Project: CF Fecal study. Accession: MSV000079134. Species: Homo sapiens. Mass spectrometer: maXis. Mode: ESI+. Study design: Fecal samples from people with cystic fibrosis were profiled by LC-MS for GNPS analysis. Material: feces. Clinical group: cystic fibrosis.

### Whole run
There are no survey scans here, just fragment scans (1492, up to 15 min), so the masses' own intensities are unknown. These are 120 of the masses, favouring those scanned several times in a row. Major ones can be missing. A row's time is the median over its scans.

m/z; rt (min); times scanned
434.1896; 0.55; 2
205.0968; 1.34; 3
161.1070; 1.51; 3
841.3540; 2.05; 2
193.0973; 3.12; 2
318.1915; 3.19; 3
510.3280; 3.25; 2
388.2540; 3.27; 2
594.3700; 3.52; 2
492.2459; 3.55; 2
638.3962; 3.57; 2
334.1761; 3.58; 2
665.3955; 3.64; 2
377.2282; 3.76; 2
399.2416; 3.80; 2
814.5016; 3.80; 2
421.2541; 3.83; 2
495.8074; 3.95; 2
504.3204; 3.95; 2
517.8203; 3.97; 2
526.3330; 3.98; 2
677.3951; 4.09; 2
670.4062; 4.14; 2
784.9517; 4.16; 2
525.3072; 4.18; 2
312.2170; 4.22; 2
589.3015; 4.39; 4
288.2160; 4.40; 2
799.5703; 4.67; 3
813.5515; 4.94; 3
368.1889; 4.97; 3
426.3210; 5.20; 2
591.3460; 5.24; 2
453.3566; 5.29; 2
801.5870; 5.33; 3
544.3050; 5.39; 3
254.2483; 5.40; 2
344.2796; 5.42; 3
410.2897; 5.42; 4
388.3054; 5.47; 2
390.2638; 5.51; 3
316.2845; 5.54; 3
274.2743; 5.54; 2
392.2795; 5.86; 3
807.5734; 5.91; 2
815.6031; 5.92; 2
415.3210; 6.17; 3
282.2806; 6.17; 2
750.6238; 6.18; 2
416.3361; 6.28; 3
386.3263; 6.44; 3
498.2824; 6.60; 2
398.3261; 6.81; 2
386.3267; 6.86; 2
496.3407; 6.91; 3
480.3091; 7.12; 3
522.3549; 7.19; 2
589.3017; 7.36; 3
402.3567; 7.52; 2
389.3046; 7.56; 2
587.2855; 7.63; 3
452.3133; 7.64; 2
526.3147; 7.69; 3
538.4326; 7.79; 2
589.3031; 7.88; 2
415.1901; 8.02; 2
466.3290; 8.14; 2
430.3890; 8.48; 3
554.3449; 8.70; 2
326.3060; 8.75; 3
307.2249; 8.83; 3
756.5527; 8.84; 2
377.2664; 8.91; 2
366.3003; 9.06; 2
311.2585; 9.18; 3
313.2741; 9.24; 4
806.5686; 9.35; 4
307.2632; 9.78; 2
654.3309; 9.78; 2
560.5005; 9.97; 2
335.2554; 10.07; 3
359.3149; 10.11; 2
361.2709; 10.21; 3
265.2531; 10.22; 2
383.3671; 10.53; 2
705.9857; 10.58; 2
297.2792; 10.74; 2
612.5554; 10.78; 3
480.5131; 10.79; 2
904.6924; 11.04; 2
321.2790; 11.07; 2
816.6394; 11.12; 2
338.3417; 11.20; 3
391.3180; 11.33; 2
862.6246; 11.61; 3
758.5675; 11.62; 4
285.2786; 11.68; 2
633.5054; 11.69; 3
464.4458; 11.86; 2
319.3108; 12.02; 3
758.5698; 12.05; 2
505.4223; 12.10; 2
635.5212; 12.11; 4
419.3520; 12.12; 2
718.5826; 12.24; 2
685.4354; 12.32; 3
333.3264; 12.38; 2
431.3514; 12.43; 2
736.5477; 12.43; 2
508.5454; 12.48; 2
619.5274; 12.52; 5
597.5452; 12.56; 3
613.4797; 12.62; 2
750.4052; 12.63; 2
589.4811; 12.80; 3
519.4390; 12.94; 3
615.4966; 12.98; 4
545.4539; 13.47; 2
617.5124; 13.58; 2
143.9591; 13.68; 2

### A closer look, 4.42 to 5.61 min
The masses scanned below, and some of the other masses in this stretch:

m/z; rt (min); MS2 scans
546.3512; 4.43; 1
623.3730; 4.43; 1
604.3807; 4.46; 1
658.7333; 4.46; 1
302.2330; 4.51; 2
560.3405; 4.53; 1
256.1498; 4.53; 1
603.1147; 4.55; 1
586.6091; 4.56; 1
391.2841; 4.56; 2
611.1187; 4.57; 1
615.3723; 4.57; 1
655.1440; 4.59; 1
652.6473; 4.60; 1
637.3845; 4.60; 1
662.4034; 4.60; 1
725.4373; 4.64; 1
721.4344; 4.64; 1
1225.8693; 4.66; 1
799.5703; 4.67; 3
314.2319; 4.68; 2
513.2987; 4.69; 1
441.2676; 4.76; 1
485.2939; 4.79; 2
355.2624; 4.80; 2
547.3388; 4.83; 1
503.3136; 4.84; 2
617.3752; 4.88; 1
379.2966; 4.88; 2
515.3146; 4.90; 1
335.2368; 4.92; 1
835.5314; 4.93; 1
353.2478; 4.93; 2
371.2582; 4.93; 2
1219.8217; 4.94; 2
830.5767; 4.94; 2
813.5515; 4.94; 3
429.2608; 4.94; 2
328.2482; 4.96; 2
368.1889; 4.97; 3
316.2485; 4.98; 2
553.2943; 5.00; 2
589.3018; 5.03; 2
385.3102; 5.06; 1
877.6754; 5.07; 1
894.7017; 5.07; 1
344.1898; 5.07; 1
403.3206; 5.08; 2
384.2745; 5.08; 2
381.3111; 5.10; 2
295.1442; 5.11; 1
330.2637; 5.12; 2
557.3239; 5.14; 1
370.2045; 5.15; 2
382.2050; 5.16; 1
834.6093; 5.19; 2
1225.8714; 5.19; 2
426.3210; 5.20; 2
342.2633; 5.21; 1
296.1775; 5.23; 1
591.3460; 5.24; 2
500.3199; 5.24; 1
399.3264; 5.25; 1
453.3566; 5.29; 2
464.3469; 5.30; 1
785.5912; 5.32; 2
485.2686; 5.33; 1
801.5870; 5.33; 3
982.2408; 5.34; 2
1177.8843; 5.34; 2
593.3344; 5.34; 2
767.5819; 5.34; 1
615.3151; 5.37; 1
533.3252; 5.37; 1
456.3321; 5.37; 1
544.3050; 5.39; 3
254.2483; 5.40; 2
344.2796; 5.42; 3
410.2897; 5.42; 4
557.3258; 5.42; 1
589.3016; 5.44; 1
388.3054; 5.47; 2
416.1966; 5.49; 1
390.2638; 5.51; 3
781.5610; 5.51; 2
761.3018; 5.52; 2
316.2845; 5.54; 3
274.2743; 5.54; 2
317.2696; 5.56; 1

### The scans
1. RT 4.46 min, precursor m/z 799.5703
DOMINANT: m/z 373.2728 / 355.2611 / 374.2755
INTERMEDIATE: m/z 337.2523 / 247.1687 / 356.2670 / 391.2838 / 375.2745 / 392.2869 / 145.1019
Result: The ion is C48H79O9+. This ion alone may not settle the call. Confidence 0.91.
Fragment ions: 145.1019 = C11H13+; 247.1687 = C16H23O2+; 337.2523 = C24H33O+; 355.2611 = C24H35O2+; 373.2728 = C24H37O3+; 375.2745 = C20H39O6+; 391.2838 = C24H39O4+

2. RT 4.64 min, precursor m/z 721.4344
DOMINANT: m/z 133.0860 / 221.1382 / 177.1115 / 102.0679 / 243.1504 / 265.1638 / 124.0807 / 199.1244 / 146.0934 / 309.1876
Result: Tentative composition C36H65O14+. Confidence 0.79.
Fragment ions: 133.0860 = C6H13O3+; 177.1115 = C8H17O4+; 221.1382 = C10H21O5+; 265.1638 = C12H25O6+

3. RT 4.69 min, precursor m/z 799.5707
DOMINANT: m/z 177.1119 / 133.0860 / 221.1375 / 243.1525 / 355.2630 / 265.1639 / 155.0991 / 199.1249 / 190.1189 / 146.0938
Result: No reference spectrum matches. No confident formula.

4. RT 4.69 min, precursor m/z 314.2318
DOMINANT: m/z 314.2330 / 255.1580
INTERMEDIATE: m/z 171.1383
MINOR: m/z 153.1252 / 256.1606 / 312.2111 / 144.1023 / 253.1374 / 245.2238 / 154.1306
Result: The ion is C17H32NO4+. Confidence 1.00. Likely class: Fatty Acyls.
Fragment ions: 144.1023 = C7H14NO2+ loss of C10H18O2; 171.1383 = C10H19O2+ loss of C7H13NO2; 255.1580 = C14H23O4+ loss of C3H9N; 314.2330 = C17H32NO4+ precursor

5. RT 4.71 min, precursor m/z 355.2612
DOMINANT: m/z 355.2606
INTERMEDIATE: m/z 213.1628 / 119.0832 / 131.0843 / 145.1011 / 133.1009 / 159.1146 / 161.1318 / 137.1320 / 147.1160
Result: Tentative composition C24H35O2+.

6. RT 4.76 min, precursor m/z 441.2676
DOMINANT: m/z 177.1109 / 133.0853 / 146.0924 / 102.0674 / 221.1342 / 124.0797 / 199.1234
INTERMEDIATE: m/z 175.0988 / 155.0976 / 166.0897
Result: Tentative composition C20H41O10+. Confidence 0.87. Likely class: Organooxygen compounds.
Fragment ions: 133.0853 = C6H13O3+; 177.1109 = C8H17O4+

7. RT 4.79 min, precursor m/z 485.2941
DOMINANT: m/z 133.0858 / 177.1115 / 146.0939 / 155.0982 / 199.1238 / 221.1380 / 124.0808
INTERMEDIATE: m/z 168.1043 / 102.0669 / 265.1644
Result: Tentative composition C22H45O11+. This ion alone may not settle the call. Confidence 0.79.
Fragment ions: 133.0858 = C6H13O3+; 177.1115 = C8H17O4+; 221.1380 = C10H21O5+; 265.1644 = C12H25O6+

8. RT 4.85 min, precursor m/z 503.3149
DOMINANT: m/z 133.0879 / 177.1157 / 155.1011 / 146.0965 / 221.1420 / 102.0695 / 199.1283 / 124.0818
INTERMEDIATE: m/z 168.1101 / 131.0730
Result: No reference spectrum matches. No confident formula. Small ions: 146.0965 C10H12N+.

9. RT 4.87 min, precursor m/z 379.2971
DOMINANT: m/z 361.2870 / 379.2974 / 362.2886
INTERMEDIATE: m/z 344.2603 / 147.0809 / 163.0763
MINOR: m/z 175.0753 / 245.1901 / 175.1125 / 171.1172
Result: Ion C22H39N2O3+, likely [M+H]+ of C22H38N2O3; structure open. Confidence 0.80.
Fragment ions: 147.0809 = C10H11O+; 163.0763 = C10H11O2+; 171.1172 = C13H15+; 175.0753 = C11H11O2+; 175.1125 = C12H15O+; 245.1901 = C17H25O+ loss of C5H14N2O2; 344.2603 = C22H34NO2+ loss of H2O + NH3; 361.2870 = C22H37N2O2+ loss of H2O; 379.2974 = C22H39N2O3+ precursor

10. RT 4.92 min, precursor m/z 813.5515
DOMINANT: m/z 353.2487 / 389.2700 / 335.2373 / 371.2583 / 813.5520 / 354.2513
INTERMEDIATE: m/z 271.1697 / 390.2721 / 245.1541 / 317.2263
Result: The ion is C48H77O10+. Confidence 1.00. Likely class: Steroids and steroid derivatives.
Fragment ions: 245.1541 = C16H21O2+; 271.1697 = C18H23O2+; 317.2263 = C24H29+; 335.2373 = C24H31O+; 353.2487 = C24H33O2+; 371.2583 = C24H35O3+; 389.2700 = C24H37O4+; 813.5520 = C48H77O10+ precursor

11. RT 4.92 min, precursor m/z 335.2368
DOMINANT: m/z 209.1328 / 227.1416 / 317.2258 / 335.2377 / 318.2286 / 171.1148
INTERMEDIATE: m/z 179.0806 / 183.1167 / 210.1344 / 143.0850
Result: Tentative composition C24H31O+. Possibly formed in the source. Confidence 0.80.
Fragment ions: 143.0850 = C11H11+ loss of C13H20O; 183.1167 = C14H15+ loss of C10H16O; 209.1328 = C16H17+ loss of C8H14O; 227.1416 = C16H19O+ loss of C8H12; 317.2258 = C24H29+ loss of H2O; 335.2377 = C24H31O+ precursor

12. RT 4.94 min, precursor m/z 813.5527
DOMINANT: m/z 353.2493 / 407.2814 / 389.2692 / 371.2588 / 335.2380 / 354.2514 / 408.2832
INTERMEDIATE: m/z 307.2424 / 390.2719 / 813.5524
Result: The ion is C48H77O10+. Confidence 1.00. Likely class: Steroids and steroid derivatives.
Fragment ions: 307.2424 = C23H31+; 335.2380 = C24H31O+; 353.2493 = C24H33O2+; 371.2588 = C24H35O3+; 389.2692 = C24H37O4+; 407.2814 = C24H39O5+; 813.5524 = C48H77O10+ precursor

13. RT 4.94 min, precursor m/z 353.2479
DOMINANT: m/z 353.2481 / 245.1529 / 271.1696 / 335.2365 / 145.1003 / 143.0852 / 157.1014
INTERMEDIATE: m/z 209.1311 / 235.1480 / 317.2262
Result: The ion is C24H33O2+. Confidence 1.00. Likely class: Steroids and steroid derivatives.
Fragment ions: 143.0852 = C11H11+; 145.1003 = C11H13+; 157.1014 = C12H13+ loss of C12H20O2; 209.1311 = C16H17+ loss of C8H16O2; 235.1480 = C18H19+ loss of C6H14O2; 245.1529 = C16H21O2+ loss of C8H12; 271.1696 = C18H23O2+ loss of C6H10; 317.2262 = C24H29+ loss of 2 H2O; 335.2365 = C24H31O+ loss of H2O; 353.2481 = C24H33O2+ precursor

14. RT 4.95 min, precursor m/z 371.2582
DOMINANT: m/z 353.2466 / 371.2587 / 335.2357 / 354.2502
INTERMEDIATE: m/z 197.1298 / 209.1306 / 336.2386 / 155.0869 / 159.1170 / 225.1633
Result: The ion is C24H35O3+. Confidence 1.00. Likely class: Steroids and steroid derivatives.
Fragment ions: 159.1170 = C12H15+; 209.1306 = C16H17+ loss of C8H18O3; 225.1633 = C17H21+ loss of C7H14O3; 335.2357 = C24H31O+ loss of 2 H2O; 353.2466 = C24H33O2+ loss of H2O; 371.2587 = C24H35O3+ precursor

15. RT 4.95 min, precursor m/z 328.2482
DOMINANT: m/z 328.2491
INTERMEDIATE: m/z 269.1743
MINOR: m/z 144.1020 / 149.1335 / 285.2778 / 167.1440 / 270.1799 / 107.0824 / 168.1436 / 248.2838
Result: Ion C18H34NO4+, likely [M+H]+ of C18H33NO4; structure open. Confidence 0.91. Likely class: Fatty Acyls.
Fragment ions: 144.1020 = C7H14NO2+ loss of C11H20O2; 167.1440 = C11H19O+ loss of C7H15NO3; 269.1743 = C15H25O4+ loss of C3H9N; 328.2491 = C18H34NO4+ precursor

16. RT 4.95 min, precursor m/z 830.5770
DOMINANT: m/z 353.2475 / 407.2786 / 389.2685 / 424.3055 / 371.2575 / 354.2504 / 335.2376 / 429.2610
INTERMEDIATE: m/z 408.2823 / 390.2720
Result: The ion is C48H80NO10+. This ion alone may not settle the call. Confidence 0.93.
Fragment ions: 335.2376 = C24H31O+; 353.2475 = C24H33O2+; 371.2575 = C24H35O3+; 389.2685 = C24H37O4+; 407.2786 = C24H39O5+; 424.3055 = C24H42NO5+; 429.2610 = C26H37O5+

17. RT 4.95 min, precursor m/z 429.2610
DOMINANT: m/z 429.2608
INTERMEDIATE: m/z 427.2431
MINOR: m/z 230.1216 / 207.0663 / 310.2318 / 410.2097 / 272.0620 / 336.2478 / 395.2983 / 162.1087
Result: The ion is C24H38NaO5+. A better scan would help confirm this.

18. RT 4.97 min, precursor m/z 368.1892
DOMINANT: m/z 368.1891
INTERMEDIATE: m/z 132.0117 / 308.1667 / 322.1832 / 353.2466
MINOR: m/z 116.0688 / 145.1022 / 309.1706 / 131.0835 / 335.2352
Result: Ion C19H30NO4S+, likely [M+H]+ of C19H29NO4S; structure open. Confidence 0.84.
Fragment ions: 132.0117 = C4H6NO2S+; 145.1022 = C11H13+; 308.1667 = C17H26NO2S+ loss of C2H4O2; 322.1832 = C18H28NO2S+ loss of CH2O2; 368.1891 = C19H30NO4S+ precursor

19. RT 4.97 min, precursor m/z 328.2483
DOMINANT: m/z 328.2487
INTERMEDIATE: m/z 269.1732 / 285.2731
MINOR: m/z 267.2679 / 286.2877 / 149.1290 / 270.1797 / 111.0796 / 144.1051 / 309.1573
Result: Tentative composition C18H34NO4+.

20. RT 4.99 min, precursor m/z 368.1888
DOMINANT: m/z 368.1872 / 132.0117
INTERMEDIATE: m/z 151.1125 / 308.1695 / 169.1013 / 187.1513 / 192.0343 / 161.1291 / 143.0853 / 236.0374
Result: Tentative composition C19H30NO4S+. Confidence 0.90.
Fragment ions: 132.0117 = C4H6NO2S+; 143.0853 = C11H11+; 151.1125 = C10H15O+; 169.1013 = C13H13+; 187.1513 = C11H23S+ loss of C8H7NO4; 308.1695 = C17H26NO2S+ loss of C2H4O2; 368.1872 = C19H30NO4S+ precursor
Structure candidates, most likely first: Propargite, C#CCOS(=O)OC1CCCCC1Oc1ccc(C(C)(C)C)cc1 as [M+NH4]+ (21%); COC(=O)C1CCN(S(=O)(=O)c2c(C)cc(C(C)(C)C)cc2C)CC1 as [M+H]+ (3%); other (76%)

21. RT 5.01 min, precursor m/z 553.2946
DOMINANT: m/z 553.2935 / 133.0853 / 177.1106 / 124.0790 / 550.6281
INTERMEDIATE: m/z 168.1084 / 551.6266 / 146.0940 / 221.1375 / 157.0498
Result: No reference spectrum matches. No confident formula.

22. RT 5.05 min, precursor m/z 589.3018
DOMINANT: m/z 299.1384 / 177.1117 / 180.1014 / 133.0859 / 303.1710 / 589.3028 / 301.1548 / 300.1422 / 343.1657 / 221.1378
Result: Ion C33H41N4O6+, likely [M+H]+ of C33H40N4O6; structure open. Confidence 0.92. Likely class: Tetrapyrroles and derivatives. A better scan would help confirm this.
Fragment ions: 180.1014 = C10H14NO2+; 299.1384 = C17H19N2O3+; 301.1548 = C17H21N2O3+; 303.1710 = C17H23N2O3+; 343.1657 = C19H23N2O4+; 589.3028 = C33H41N4O6+ precursor
Structure candidates for C33H40N4O6 [M+H]+, most likely first: C=CC1=C(C)C(Cc2[nH]c(Cc3[nH]c(CC4NC(=O)C(C)=C4C=C)c(C)c3CCC(=O)O)c(CCC(=O)O)c2C)NC1=O (19%); other (81%)

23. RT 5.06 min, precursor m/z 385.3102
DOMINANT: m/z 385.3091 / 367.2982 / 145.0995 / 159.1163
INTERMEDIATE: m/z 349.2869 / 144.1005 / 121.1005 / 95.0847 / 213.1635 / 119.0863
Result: The ion is C26H41O2+. Confidence 0.98. Likely class: Steroids and steroid derivatives.
Fragment ions: 95.0847 = C7H11+; 119.0863 = C9H11+; 121.1005 = C9H13+; 159.1163 = C12H15+; 213.1635 = C16H21+ loss of C10H20O2; 349.2869 = C26H37+ loss of 2 H2O; 367.2982 = C26H39O+ loss of H2O; 385.3091 = C26H41O2+ precursor

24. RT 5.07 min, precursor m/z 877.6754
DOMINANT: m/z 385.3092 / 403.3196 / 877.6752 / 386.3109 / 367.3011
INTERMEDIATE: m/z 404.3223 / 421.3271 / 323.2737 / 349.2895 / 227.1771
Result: The ion is C52H93O10+. Confidence 0.92. Likely class: Steroids and steroid derivatives.
Fragment ions: 323.2737 = C24H35+; 349.2895 = C26H37+; 367.3011 = C26H39O+; 385.3092 = C26H41O2+; 403.3196 = C26H43O3+; 877.6752 = C52H93O10+ precursor

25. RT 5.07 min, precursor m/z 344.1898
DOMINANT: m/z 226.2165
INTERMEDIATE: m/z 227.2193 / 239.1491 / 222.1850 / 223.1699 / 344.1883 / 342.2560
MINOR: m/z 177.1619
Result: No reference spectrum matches. Ranked ion formulas (unconfirmed): C17H30NO4S+, score 0.16.

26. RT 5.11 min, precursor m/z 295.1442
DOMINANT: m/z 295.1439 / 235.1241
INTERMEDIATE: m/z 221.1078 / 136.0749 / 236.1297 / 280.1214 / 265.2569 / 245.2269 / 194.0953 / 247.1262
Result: Ion C18H19N2O2+, likely [M+H]+ of C18H18N2O2; structure open. Confidence 0.89.
Fragment ions: 136.0749 = C8H10NO+ loss of C10H9NO; 194.0953 = C14H12N+ loss of C4H7NO2; 221.1078 = C15H13N2+ loss of C3H6O2; 235.1241 = C16H15N2+ loss of C2H4O2; 236.1297 = C16H16N2+•; 280.1214 = C17H16N2O2+•; 295.1439 = C18H19N2O2+ precursor

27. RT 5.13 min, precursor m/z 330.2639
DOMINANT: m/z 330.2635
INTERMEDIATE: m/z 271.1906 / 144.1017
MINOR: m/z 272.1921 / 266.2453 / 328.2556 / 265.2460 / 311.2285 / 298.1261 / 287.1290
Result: The ion is C18H36NO4+. Confidence 0.93.
Fragment ions: 144.1017 = C7H14NO2+ loss of C11H22O2; 271.1906 = C15H27O4+ loss of C3H9N; 330.2635 = C18H36NO4+ precursor

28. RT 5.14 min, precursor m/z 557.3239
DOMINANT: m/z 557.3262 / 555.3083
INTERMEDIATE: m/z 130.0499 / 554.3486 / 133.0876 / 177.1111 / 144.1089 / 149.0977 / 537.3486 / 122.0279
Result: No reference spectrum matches. No confident formula. Small ions: 130.0499 C5H8NO3+.

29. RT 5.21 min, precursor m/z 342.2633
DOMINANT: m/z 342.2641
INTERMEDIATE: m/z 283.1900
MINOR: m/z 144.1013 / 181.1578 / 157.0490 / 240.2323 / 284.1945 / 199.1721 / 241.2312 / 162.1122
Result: The ion is C19H36NO4+. Confidence 0.90. Likely class: Fatty Acyls.
Fragment ions: 144.1013 = C7H14NO2+ loss of C12H22O2; 157.0490 = C7H9O4+ loss of C12H27N; 162.1122 = C7H16NO3+ loss of C12H20O; 181.1578 = C12H21O+ loss of C7H15NO3; 240.2323 = C15H30NO+ loss of C4H6O3; 283.1900 = C16H27O4+ loss of C3H9N; 342.2641 = C19H36NO4+ precursor

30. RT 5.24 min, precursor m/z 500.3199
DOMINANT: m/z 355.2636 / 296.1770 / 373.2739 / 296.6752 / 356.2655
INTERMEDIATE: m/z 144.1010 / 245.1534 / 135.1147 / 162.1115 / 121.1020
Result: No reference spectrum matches. No confident formula. Small ions: 121.1020 C9H13+.

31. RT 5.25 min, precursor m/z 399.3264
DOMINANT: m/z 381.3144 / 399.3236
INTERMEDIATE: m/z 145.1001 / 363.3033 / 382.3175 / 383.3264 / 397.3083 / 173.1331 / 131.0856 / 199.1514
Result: The ion is C27H43O2+. Confidence 0.98. Likely class: Steroids and steroid derivatives.
Fragment ions: 131.0856 = C10H11+; 145.1001 = C11H13+; 173.1331 = C13H17+; 363.3033 = C27H39+ loss of 2 H2O; 381.3144 = C27H41O+ loss of H2O; 399.3236 = C27H43O2+ precursor

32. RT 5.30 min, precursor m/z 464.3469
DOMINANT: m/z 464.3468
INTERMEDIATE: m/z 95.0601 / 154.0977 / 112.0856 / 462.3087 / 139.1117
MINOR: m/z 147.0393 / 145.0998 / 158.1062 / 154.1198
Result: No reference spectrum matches. No confident formula. Small ions: 95.0601 C5H7N2+.

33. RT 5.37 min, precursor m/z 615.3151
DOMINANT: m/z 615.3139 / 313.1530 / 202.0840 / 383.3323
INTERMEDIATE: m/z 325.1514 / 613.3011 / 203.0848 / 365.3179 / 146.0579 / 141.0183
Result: Ion C33H44N4NaO6+, likely [M+Na]+ of C33H44N4O6; structure open. Confidence 0.94. Likely class: Tetrapyrroles and derivatives.
Fragment ions: 141.0183 = C6H5O4+; 146.0579 = C7H9NNaO+; 202.0840 = C10H13NNaO2+; 615.3139 = C33H44N4NaO6+ precursor
Structure candidates for C33H44N4O6 [M+Na]+, most likely first: Urobilinogen, CCC1=C(C)C(Cc2[nH]c(Cc3[nH]c(CC4NC(=O)C(C)=C4CC)c(C)c3CCC(=O)O)c(CCC(=O)O)c2C)NC1=O (52%); CCC1=C(C)C(Cc2[nH]c(Cc3[nH]c(CC4NC(=O)C(CC)=C4C)c(C)c3CCC(=O)O)c(CCC(=O)O)c2C)NC1=O (11%); other (37%)

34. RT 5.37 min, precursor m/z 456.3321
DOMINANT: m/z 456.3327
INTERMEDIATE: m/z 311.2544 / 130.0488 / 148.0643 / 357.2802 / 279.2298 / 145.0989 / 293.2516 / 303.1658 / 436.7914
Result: Tentative composition C25H46NO6+.

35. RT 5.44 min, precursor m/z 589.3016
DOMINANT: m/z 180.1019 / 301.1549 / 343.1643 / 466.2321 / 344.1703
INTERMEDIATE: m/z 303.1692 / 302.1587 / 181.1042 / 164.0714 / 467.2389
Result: Ion C33H41N4O6+, likely [M+H]+ of C33H40N4O6; structure open. Confidence 0.97. Likely class: Tetrapyrroles and derivatives.
Fragment ions: 164.0714 = C9H10NO2+; 180.1019 = C10H14NO2+; 301.1549 = C17H21N2O3+; 303.1692 = C17H23N2O3+; 343.1643 = C19H23N2O4+; 466.2321 = C26H32N3O5+ loss of C7H9NO; 467.2389 = C28H35O6+ loss of C5H6N4
Structure candidates for C33H40N4O6 [M+H]+, most likely first: C=CC1=C(C)C(Cc2[nH]c(Cc3[nH]c(CC4NC(=O)C(C)=C4C=C)c(C)c3CCC(=O)O)c(CCC(=O)O)c2C)NC1=O (40%); C=CC1=C(C)C(Cc2[nH]c(Cc3[nH]c(CC4NC(=O)C(C=C)=C4C)c(C)c3CCC(=O)O)c(CCC(=O)O)c2C)NC1=O (in silico) (3%); other (57%)

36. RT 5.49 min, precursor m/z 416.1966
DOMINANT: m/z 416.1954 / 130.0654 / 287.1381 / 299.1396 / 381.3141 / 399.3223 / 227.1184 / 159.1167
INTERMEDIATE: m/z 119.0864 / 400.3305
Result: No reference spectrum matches. Ranked ion formulas (unconfirmed): C25H26N3O3+, score 0.24. Small ions: 159.1167 C12H15+, 130.0654 C9H8N+, 119.0864 C9H11+. Commonly read as 130.0654 (indole methylene), though other structures fit.

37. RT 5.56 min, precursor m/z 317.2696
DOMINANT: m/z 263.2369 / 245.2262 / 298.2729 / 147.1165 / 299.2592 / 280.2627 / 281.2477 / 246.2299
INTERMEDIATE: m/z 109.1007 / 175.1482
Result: Ion C18H37O4+, likely [M+H]+ of C18H36O4; structure open. Confidence 0.96. Likely class: Fatty Acyls.
Fragment ions: 109.1007 = C8H13+; 147.1165 = C11H15+; 245.2262 = C18H29+; 263.2369 = C18H31O+ loss of 3 H2O; 281.2477 = C18H33O2+ loss of 2 H2O; 299.2592 = C18H35O3+ loss of H2O

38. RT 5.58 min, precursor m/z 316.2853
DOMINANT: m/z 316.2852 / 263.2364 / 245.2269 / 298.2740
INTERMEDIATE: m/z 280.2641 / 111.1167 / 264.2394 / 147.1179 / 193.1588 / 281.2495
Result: Tentative composition C18H38NO3+. Confidence 0.86.
Fragment ions: 111.1167 = C8H15+; 245.2269 = C18H29+; 263.2364 = C18H31O+ loss of 2 H2O + NH3; 280.2641 = C18H34NO+ loss of 2 H2O; 298.2740 = C18H36NO2+ loss of H2O; 316.2852 = C18H38NO3+ precursor

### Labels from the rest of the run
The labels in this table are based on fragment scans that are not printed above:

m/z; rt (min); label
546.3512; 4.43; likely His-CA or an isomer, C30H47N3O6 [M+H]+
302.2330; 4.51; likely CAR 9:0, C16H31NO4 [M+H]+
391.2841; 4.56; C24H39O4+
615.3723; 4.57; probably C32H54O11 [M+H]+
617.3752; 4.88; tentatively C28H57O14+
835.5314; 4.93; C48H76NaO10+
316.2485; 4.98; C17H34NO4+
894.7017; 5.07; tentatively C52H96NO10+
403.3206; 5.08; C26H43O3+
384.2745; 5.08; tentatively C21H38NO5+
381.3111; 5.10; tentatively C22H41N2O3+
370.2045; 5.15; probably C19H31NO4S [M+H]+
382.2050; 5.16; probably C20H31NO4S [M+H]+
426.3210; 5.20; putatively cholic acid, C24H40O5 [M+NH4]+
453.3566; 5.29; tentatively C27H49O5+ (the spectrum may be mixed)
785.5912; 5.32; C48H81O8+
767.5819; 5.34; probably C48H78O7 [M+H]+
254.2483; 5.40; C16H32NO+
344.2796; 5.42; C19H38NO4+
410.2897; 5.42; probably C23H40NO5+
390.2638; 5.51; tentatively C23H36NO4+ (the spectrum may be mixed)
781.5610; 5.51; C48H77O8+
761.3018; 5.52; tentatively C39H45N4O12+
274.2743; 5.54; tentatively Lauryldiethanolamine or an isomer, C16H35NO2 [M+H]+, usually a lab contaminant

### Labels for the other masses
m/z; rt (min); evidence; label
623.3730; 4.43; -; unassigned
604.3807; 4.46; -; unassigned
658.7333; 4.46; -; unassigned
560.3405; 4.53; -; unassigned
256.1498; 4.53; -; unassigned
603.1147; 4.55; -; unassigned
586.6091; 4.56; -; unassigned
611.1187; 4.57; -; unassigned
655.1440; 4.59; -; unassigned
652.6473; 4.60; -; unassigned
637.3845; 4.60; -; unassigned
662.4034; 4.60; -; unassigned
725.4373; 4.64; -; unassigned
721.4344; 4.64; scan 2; tentatively C36H65O14+
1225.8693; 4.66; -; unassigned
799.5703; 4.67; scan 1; probably C48H79O9+
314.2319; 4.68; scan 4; C17H32NO4+
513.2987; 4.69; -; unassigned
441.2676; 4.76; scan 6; tentatively C20H41O10+
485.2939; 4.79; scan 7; tentatively C22H45O11+
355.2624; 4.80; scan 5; tentatively C24H35O2+
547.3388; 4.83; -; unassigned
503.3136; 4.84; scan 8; unassigned
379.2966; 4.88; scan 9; probably C22H38N2O3 [M+H]+
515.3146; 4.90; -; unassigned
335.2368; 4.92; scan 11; tentatively C24H31O+
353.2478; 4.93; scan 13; C24H33O2+
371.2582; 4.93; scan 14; C24H35O3+
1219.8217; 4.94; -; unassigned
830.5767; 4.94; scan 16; probably C48H80NO10+
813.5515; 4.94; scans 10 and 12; C48H77O10+
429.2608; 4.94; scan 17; probably C24H38NaO5+
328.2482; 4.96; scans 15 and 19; probably C18H33NO4 [M+H]+
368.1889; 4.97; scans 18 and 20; probably C19H29NO4S [M+H]+
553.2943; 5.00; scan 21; unassigned
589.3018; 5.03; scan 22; probably C33H40N4O6 [M+H]+
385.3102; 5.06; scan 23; C26H41O2+
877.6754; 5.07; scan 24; C52H93O10+
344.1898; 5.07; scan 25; unassigned
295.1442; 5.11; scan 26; probably C18H18N2O2 [M+H]+
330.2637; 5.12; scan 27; C18H36NO4+
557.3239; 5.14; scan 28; unassigned
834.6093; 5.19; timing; probably [2M+NH4]+ of the molecule that gives 426.3210 (putatively cholic acid)
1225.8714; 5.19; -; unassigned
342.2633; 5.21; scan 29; C19H36NO4+
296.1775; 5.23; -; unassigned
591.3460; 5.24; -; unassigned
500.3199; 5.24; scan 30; unassigned
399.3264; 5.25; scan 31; C27H43O2+
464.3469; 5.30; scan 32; unassigned
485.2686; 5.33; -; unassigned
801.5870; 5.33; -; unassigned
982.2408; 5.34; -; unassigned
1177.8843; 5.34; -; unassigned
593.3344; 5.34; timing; probably [M+H]+ of the molecule that gives 615.3151 (C33H44N4O6)
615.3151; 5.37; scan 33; probably C33H44N4O6 [M+Na]+
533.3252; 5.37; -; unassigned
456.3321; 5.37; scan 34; tentatively C25H46NO6+
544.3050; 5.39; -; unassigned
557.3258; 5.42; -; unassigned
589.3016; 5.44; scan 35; probably C33H40N4O6 [M+H]+
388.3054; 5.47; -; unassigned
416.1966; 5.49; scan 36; unassigned
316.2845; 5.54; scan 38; tentatively C18H38NO3+
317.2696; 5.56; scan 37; probably C18H36O4 [M+H]+

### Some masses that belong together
- At 5.20 min, 2 masses probably come from one molecule, putatively cholic acid (C24H40O5): 426.3210 [M+NH4]+ and 834.6093 [2M+NH4]+.
- At 5.37 min, 2 masses probably come from one molecule, C33H44N4O6: 615.3151 [M+Na]+ and 593.3344 [M+H]+.